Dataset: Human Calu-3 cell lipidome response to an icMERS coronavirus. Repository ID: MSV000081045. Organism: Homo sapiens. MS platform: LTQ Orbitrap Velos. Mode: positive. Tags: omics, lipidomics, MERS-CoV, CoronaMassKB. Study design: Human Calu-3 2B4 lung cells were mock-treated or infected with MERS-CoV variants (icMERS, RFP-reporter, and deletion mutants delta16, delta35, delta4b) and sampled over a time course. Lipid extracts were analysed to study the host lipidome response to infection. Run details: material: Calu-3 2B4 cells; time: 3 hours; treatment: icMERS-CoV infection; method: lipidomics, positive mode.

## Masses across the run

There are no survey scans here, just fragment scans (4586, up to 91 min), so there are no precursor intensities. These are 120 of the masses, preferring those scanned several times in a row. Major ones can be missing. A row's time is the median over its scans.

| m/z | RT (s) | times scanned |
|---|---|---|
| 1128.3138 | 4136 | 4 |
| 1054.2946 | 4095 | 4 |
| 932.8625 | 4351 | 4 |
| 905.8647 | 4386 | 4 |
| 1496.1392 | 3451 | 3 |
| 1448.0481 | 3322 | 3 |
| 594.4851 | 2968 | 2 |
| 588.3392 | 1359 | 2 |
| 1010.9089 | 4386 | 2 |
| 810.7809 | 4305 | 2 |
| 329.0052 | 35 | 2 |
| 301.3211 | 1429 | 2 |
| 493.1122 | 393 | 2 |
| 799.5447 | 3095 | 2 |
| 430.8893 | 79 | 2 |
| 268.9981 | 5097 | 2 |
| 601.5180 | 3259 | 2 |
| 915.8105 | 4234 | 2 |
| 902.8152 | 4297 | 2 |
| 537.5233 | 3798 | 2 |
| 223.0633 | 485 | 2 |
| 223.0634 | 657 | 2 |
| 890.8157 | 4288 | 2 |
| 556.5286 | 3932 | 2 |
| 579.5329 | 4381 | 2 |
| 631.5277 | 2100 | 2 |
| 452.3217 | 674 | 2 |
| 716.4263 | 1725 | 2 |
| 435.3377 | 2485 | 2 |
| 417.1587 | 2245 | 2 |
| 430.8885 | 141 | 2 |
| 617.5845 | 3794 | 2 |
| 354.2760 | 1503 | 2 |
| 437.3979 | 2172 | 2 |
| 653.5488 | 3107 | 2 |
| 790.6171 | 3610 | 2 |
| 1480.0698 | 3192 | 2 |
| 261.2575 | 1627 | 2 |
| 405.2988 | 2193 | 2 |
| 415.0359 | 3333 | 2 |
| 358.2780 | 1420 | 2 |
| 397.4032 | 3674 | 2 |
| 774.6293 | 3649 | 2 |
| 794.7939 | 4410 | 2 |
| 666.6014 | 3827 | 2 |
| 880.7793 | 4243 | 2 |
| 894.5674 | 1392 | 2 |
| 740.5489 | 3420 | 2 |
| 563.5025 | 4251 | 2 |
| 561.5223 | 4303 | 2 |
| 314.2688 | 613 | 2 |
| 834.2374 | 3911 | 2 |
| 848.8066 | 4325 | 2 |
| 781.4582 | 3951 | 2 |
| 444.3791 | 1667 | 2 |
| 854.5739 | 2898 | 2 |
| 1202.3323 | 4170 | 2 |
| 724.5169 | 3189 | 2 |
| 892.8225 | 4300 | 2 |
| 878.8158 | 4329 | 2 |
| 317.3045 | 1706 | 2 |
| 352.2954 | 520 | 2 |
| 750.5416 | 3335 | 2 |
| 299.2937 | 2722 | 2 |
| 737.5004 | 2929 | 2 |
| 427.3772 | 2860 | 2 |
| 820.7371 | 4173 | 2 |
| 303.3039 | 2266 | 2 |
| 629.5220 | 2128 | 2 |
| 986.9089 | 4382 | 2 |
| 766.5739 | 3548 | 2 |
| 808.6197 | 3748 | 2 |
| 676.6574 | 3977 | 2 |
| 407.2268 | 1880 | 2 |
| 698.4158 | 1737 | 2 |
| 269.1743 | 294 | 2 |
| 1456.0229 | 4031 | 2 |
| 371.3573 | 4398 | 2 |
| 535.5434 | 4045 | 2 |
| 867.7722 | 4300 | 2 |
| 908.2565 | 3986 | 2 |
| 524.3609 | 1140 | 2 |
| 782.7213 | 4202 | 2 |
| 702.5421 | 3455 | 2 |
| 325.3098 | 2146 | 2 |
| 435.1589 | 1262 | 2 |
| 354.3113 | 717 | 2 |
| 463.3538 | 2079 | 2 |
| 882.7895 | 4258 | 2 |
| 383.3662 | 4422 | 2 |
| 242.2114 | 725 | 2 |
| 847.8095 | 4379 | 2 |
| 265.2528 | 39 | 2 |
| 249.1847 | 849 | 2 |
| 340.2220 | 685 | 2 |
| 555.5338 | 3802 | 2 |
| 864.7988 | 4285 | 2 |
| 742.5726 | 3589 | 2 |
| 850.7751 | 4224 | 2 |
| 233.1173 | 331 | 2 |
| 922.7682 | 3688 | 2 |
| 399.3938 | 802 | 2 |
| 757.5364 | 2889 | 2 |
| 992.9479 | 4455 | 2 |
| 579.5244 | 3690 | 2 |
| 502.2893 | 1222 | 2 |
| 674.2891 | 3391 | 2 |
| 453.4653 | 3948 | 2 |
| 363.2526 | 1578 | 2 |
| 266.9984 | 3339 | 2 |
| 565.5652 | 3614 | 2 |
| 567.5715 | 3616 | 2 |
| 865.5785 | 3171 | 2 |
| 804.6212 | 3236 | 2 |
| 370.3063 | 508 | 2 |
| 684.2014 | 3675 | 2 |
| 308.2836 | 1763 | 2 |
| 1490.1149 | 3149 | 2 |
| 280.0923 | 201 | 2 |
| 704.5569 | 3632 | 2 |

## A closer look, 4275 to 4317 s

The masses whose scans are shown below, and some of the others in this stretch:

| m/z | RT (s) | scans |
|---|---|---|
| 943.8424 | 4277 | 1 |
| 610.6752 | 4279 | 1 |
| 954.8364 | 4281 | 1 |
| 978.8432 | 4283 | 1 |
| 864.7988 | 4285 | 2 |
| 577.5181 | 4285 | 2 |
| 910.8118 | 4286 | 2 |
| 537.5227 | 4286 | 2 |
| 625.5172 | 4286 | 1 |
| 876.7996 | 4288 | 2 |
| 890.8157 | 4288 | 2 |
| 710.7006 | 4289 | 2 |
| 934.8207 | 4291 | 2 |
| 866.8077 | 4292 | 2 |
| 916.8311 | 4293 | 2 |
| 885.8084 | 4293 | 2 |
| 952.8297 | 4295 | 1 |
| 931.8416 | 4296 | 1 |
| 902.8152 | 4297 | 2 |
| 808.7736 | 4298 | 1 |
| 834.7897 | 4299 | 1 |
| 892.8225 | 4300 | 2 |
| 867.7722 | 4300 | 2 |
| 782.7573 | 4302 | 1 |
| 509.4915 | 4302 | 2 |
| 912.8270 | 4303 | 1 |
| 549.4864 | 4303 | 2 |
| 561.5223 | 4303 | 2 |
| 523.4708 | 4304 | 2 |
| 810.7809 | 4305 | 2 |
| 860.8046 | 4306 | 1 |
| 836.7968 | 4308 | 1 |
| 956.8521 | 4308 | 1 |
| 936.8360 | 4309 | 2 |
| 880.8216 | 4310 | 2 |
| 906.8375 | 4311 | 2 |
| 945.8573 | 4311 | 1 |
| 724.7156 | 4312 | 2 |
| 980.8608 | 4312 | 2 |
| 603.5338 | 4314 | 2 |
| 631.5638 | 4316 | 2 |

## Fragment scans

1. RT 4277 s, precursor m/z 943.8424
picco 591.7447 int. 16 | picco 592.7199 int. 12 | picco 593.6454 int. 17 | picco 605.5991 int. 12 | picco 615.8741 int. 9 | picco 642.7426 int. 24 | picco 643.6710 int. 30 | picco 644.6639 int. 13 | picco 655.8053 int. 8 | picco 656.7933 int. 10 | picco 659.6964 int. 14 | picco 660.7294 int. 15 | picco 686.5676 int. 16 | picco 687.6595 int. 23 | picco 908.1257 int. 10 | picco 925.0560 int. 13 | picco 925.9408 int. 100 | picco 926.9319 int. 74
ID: Tentative composition C59H111N2O6+. This ion alone may not settle the call.

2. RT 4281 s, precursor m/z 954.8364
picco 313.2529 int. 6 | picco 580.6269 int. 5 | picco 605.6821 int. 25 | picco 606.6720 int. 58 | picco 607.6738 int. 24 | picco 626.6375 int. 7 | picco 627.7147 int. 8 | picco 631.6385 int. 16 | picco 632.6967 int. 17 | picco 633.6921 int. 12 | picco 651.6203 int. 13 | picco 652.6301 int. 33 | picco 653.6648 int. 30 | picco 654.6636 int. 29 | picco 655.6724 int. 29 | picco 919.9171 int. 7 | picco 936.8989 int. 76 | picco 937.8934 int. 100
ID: Composition C61H110NO6+; not identified further. The selected precursor is its M+2 isotope peak.

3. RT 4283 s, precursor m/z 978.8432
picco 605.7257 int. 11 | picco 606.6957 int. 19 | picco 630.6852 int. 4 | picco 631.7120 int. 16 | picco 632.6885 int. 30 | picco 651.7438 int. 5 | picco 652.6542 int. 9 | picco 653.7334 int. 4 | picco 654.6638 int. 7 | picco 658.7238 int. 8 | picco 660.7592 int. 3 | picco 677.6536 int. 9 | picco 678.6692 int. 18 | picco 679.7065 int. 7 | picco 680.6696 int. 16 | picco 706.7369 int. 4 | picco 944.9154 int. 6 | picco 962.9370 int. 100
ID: Composition C63H112NO6+; not identified further. A better scan would help confirm this.

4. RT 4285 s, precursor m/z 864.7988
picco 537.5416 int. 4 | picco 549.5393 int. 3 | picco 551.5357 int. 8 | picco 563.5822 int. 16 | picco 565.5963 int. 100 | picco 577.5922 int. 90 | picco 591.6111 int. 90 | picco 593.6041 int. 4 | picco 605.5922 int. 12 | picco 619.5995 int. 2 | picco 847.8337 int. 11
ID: Tentative composition C54H106NO6+. A better scan would help confirm this.

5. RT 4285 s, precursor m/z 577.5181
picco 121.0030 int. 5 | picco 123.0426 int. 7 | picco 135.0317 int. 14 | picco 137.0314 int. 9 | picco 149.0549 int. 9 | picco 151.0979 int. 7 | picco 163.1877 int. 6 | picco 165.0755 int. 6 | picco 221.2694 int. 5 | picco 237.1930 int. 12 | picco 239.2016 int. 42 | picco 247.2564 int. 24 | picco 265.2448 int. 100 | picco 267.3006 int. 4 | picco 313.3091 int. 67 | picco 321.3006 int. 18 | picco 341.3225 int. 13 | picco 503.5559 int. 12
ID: Composition C37H69O4+; not identified further. A better scan would help confirm this.

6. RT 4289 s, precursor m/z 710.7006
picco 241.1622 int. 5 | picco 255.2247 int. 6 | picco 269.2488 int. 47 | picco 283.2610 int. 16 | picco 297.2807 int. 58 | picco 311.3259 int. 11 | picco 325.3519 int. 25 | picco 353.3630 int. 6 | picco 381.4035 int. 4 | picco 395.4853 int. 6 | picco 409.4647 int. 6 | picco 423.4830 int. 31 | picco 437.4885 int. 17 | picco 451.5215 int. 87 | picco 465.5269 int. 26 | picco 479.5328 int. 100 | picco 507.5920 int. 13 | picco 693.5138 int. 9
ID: Tentative composition C45H92NO4+.

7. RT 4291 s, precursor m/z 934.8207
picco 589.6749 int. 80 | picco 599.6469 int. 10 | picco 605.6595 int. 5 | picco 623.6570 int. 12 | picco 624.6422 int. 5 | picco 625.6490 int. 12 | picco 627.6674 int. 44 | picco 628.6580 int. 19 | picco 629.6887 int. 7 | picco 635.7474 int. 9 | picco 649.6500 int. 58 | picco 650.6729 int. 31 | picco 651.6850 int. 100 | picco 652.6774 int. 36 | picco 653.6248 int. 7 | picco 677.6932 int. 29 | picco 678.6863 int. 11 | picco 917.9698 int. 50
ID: Tentative composition C61H108NO5+.

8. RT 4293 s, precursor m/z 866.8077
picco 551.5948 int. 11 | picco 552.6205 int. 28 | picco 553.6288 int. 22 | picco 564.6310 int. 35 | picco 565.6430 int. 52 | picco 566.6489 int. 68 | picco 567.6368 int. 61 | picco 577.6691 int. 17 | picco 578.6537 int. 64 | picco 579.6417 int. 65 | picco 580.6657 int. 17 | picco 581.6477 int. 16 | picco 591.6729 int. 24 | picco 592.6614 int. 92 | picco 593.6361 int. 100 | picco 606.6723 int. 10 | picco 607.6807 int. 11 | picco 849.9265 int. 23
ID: Tentative composition C54H106NO6+. The selected precursor is its M+2 isotope peak.

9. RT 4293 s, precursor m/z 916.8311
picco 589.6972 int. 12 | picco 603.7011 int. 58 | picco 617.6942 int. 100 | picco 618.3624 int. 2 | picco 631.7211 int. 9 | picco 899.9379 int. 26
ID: Tentative composition C58H110NO6+.
Annotated peaks: 617.6942 = C44H89+

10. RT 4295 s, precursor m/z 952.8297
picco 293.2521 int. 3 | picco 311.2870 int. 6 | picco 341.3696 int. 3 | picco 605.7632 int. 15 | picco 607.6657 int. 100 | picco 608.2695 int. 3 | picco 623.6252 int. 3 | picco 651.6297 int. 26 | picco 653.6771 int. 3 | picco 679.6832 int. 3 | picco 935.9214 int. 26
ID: Composition C61H110NO6+; not identified further. A better scan would help confirm this.

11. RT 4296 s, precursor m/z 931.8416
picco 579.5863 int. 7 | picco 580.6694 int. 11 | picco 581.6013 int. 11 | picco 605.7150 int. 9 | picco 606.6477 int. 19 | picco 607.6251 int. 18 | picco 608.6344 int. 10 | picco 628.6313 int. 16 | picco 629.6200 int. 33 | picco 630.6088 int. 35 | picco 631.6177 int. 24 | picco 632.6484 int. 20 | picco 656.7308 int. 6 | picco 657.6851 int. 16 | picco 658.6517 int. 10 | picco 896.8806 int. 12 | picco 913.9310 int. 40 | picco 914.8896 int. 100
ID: Tentative composition C58H111N2O6+. This ion alone may not settle the call.

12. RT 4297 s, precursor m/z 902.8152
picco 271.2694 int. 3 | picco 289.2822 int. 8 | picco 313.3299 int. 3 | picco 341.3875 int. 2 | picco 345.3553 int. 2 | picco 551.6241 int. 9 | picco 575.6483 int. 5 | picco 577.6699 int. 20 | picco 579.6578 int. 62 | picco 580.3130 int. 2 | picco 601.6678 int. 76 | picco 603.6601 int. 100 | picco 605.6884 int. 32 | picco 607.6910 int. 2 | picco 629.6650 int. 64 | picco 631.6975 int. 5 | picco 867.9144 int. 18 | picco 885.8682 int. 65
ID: Composition C57H108NO6+; not identified further.

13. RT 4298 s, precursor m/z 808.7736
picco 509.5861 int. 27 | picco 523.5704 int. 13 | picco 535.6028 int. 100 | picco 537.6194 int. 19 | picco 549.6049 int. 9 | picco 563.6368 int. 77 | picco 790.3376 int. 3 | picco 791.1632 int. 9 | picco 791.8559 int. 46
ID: Tentative composition C51H102NO5+. A better scan would help confirm this.

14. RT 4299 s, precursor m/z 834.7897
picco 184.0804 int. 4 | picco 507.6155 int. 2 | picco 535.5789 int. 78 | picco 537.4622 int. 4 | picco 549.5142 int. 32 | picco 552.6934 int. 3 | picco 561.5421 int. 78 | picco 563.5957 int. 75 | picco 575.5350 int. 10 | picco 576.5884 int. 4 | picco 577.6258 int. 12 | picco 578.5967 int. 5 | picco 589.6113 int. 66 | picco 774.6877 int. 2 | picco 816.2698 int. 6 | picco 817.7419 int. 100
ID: Tentative composition C53H104NO5+.

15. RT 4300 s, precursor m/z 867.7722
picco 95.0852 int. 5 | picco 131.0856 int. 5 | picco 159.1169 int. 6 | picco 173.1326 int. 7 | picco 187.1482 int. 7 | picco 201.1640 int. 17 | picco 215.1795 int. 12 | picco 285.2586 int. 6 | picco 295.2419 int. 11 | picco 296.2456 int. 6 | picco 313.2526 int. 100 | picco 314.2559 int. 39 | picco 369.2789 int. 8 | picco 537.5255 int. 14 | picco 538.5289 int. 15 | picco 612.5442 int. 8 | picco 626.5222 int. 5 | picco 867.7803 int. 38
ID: By mass alone: 173.1326 C13H17+, 159.1169 C12H15+, 131.0856 C10H11+, 95.0852 C7H11+.

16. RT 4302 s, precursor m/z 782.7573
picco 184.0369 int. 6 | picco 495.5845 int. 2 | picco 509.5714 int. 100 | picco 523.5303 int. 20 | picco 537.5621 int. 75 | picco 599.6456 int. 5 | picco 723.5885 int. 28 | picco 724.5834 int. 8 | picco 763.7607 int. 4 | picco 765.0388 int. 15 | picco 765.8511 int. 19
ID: Composition C49H100NO5+; not identified further. A better scan would help confirm this.

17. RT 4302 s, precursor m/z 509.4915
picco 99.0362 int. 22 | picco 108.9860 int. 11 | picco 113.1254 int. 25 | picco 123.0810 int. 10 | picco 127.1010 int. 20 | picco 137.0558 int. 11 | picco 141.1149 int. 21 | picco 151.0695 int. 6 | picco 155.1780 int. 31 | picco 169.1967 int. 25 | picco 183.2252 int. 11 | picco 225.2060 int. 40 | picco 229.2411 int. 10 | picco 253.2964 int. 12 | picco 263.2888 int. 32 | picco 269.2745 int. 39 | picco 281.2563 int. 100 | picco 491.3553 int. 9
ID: Tentative composition C33H65O3+. A better scan would help confirm this. Much of the strong signal is not assigned to this ion.

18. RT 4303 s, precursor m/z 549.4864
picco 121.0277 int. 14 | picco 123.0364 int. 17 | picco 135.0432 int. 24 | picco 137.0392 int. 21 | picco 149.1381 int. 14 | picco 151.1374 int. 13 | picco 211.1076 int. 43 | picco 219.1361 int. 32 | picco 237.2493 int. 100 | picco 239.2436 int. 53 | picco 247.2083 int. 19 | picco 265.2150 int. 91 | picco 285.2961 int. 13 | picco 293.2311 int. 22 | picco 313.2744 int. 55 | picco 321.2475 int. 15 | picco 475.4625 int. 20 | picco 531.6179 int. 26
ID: Tentative composition C35H65O4+.

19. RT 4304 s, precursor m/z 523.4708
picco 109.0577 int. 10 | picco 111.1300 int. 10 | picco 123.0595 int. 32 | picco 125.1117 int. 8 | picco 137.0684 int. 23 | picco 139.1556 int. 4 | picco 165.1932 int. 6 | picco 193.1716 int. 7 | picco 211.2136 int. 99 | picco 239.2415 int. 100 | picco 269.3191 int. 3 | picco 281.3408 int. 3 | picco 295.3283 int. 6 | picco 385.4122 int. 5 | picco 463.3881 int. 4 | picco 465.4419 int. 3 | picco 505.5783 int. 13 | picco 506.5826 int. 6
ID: Composition C33H63O4+; not identified further. A better scan would help confirm this. Much of the strong signal is not assigned to this ion.

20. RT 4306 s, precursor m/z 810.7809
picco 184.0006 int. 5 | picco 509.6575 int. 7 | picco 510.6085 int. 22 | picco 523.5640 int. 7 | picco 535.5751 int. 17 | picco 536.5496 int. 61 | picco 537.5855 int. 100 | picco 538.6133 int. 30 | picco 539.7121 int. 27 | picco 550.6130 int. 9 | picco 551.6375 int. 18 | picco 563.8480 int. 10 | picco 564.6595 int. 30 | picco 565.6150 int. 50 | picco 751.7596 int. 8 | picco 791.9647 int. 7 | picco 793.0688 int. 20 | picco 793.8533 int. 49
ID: Tentative composition C51H102NO5+. The selected precursor is its M+2 isotope peak.

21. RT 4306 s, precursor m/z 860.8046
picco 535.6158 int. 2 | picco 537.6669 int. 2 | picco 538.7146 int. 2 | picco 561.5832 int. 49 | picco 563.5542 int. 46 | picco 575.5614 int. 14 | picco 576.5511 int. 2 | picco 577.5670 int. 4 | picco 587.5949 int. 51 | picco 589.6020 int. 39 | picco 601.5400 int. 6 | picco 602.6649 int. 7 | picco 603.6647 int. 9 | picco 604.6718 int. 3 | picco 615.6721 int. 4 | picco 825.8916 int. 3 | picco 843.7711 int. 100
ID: Tentative composition C55H106NO5+.

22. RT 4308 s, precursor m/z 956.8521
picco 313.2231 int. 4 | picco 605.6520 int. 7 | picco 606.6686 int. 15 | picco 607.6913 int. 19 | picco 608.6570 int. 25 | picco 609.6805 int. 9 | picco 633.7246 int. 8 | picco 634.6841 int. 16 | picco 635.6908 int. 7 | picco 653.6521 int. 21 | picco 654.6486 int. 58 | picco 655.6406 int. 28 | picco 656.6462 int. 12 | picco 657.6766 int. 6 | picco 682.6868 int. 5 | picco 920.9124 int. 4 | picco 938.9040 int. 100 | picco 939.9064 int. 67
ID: Tentative composition C61H112NO6+. The selected precursor is its M+2 isotope peak.

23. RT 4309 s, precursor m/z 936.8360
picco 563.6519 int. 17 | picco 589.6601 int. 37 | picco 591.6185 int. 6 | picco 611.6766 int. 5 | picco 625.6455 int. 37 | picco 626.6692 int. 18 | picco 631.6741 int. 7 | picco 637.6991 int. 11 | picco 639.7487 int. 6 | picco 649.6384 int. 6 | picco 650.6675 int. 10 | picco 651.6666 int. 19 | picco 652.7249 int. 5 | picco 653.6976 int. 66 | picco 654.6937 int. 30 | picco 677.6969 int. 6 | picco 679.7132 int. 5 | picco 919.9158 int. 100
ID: Tentative composition C61H110NO5+. A better scan would help confirm this.

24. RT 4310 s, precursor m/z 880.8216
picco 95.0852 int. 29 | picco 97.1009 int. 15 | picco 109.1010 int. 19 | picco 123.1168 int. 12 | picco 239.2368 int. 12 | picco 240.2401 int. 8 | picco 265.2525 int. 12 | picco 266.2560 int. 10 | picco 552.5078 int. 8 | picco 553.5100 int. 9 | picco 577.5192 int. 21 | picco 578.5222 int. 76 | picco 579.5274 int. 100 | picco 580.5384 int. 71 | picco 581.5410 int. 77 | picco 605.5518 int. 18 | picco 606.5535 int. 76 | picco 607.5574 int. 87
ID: Tentative composition C55H108NO6+. The selected precursor is its M+2 isotope peak.

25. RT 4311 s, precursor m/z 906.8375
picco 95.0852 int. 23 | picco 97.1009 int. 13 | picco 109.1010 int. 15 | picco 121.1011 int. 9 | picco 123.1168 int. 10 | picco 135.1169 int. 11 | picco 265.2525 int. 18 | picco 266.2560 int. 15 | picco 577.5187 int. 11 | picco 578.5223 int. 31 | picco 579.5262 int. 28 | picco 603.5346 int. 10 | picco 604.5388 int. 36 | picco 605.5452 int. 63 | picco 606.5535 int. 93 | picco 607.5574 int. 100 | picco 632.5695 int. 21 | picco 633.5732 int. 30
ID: Composition C57H110NO6+; not identified further. The selected precursor is its M+2 isotope peak.

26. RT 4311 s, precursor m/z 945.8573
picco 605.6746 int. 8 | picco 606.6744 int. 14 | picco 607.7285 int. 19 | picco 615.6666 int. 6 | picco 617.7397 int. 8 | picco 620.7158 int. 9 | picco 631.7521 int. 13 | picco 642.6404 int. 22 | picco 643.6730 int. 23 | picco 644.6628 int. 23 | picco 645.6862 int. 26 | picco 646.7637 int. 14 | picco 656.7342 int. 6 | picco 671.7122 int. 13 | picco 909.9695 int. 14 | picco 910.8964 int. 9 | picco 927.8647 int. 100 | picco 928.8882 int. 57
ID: Tentative composition C59H113N2O6+. This ion alone may not settle the call.

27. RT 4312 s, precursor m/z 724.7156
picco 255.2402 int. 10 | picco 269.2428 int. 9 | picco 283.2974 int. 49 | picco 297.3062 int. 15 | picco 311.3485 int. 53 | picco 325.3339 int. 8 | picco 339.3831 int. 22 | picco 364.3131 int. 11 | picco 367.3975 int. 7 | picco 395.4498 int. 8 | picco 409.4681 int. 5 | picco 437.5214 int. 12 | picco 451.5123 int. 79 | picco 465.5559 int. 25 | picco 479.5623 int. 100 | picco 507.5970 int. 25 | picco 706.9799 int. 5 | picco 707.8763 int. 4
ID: Tentative composition C46H94NO4+. A better scan would help confirm this.

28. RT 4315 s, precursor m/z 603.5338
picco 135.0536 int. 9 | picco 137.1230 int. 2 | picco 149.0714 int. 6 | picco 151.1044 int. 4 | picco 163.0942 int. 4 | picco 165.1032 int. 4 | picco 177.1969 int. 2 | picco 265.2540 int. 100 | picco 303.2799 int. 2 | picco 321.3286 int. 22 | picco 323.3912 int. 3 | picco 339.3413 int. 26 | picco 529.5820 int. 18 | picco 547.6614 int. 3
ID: Tentative composition C39H71O4+.

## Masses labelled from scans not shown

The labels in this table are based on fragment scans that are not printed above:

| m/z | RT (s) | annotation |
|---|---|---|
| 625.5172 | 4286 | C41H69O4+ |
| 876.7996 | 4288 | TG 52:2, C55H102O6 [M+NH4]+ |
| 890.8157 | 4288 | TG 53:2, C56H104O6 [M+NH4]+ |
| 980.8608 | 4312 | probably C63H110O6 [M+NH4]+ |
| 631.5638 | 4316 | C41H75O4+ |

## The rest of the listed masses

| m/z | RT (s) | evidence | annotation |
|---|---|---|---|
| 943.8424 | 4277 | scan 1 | tentatively C59H111N2O6+ |
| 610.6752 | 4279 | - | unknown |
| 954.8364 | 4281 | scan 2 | perhaps an isotope peak of C61H110NO6+ |
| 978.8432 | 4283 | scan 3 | probably C63H112NO6+ |
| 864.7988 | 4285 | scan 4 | tentatively C54H106NO6+ |
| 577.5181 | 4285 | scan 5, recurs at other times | probably C37H69O4+ (perhaps background, or a peak's tail) |
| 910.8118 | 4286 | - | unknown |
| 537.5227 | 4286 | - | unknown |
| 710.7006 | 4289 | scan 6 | tentatively C45H92NO4+ |
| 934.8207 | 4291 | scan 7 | tentatively C61H108NO5+ |
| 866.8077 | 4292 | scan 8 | perhaps an isotope peak of C54H106NO6+ |
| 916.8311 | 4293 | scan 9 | tentatively C58H110NO6+ |
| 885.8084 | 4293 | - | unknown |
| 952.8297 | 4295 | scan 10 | probably C61H110NO6+ |
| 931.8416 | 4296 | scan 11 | tentatively C58H111N2O6+ |
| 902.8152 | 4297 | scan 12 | probably C57H108NO6+ |
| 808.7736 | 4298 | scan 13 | tentatively C51H102NO5+ |
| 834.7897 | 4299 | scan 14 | tentatively C53H104NO5+ |
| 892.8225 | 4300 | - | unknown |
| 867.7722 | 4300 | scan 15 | unknown |
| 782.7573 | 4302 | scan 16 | probably C49H100NO5+ |
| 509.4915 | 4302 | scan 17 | tentatively C33H65O3+ (the spectrum may be mixed) |
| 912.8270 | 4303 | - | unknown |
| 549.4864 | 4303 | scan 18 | tentatively C35H65O4+ |
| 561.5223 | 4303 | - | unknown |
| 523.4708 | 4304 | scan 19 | probably C33H63O4+ (the spectrum may be mixed) |
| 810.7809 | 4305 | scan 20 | perhaps an isotope peak of C51H102NO5+ |
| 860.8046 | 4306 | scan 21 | tentatively C55H106NO5+ |
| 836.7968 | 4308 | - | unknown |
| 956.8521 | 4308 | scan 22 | perhaps an isotope peak of C61H112NO6+ |
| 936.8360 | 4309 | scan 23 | tentatively C61H110NO5+ |
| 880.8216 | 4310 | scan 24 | perhaps an isotope peak of C55H108NO6+ |
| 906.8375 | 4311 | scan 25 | perhaps an isotope peak of C57H110NO6+ |
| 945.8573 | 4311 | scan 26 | tentatively C59H113N2O6+ |
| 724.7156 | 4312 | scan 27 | tentatively C46H94NO4+ |
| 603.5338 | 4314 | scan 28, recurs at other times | tentatively C39H71O4+ (perhaps background, or a peak's tail) |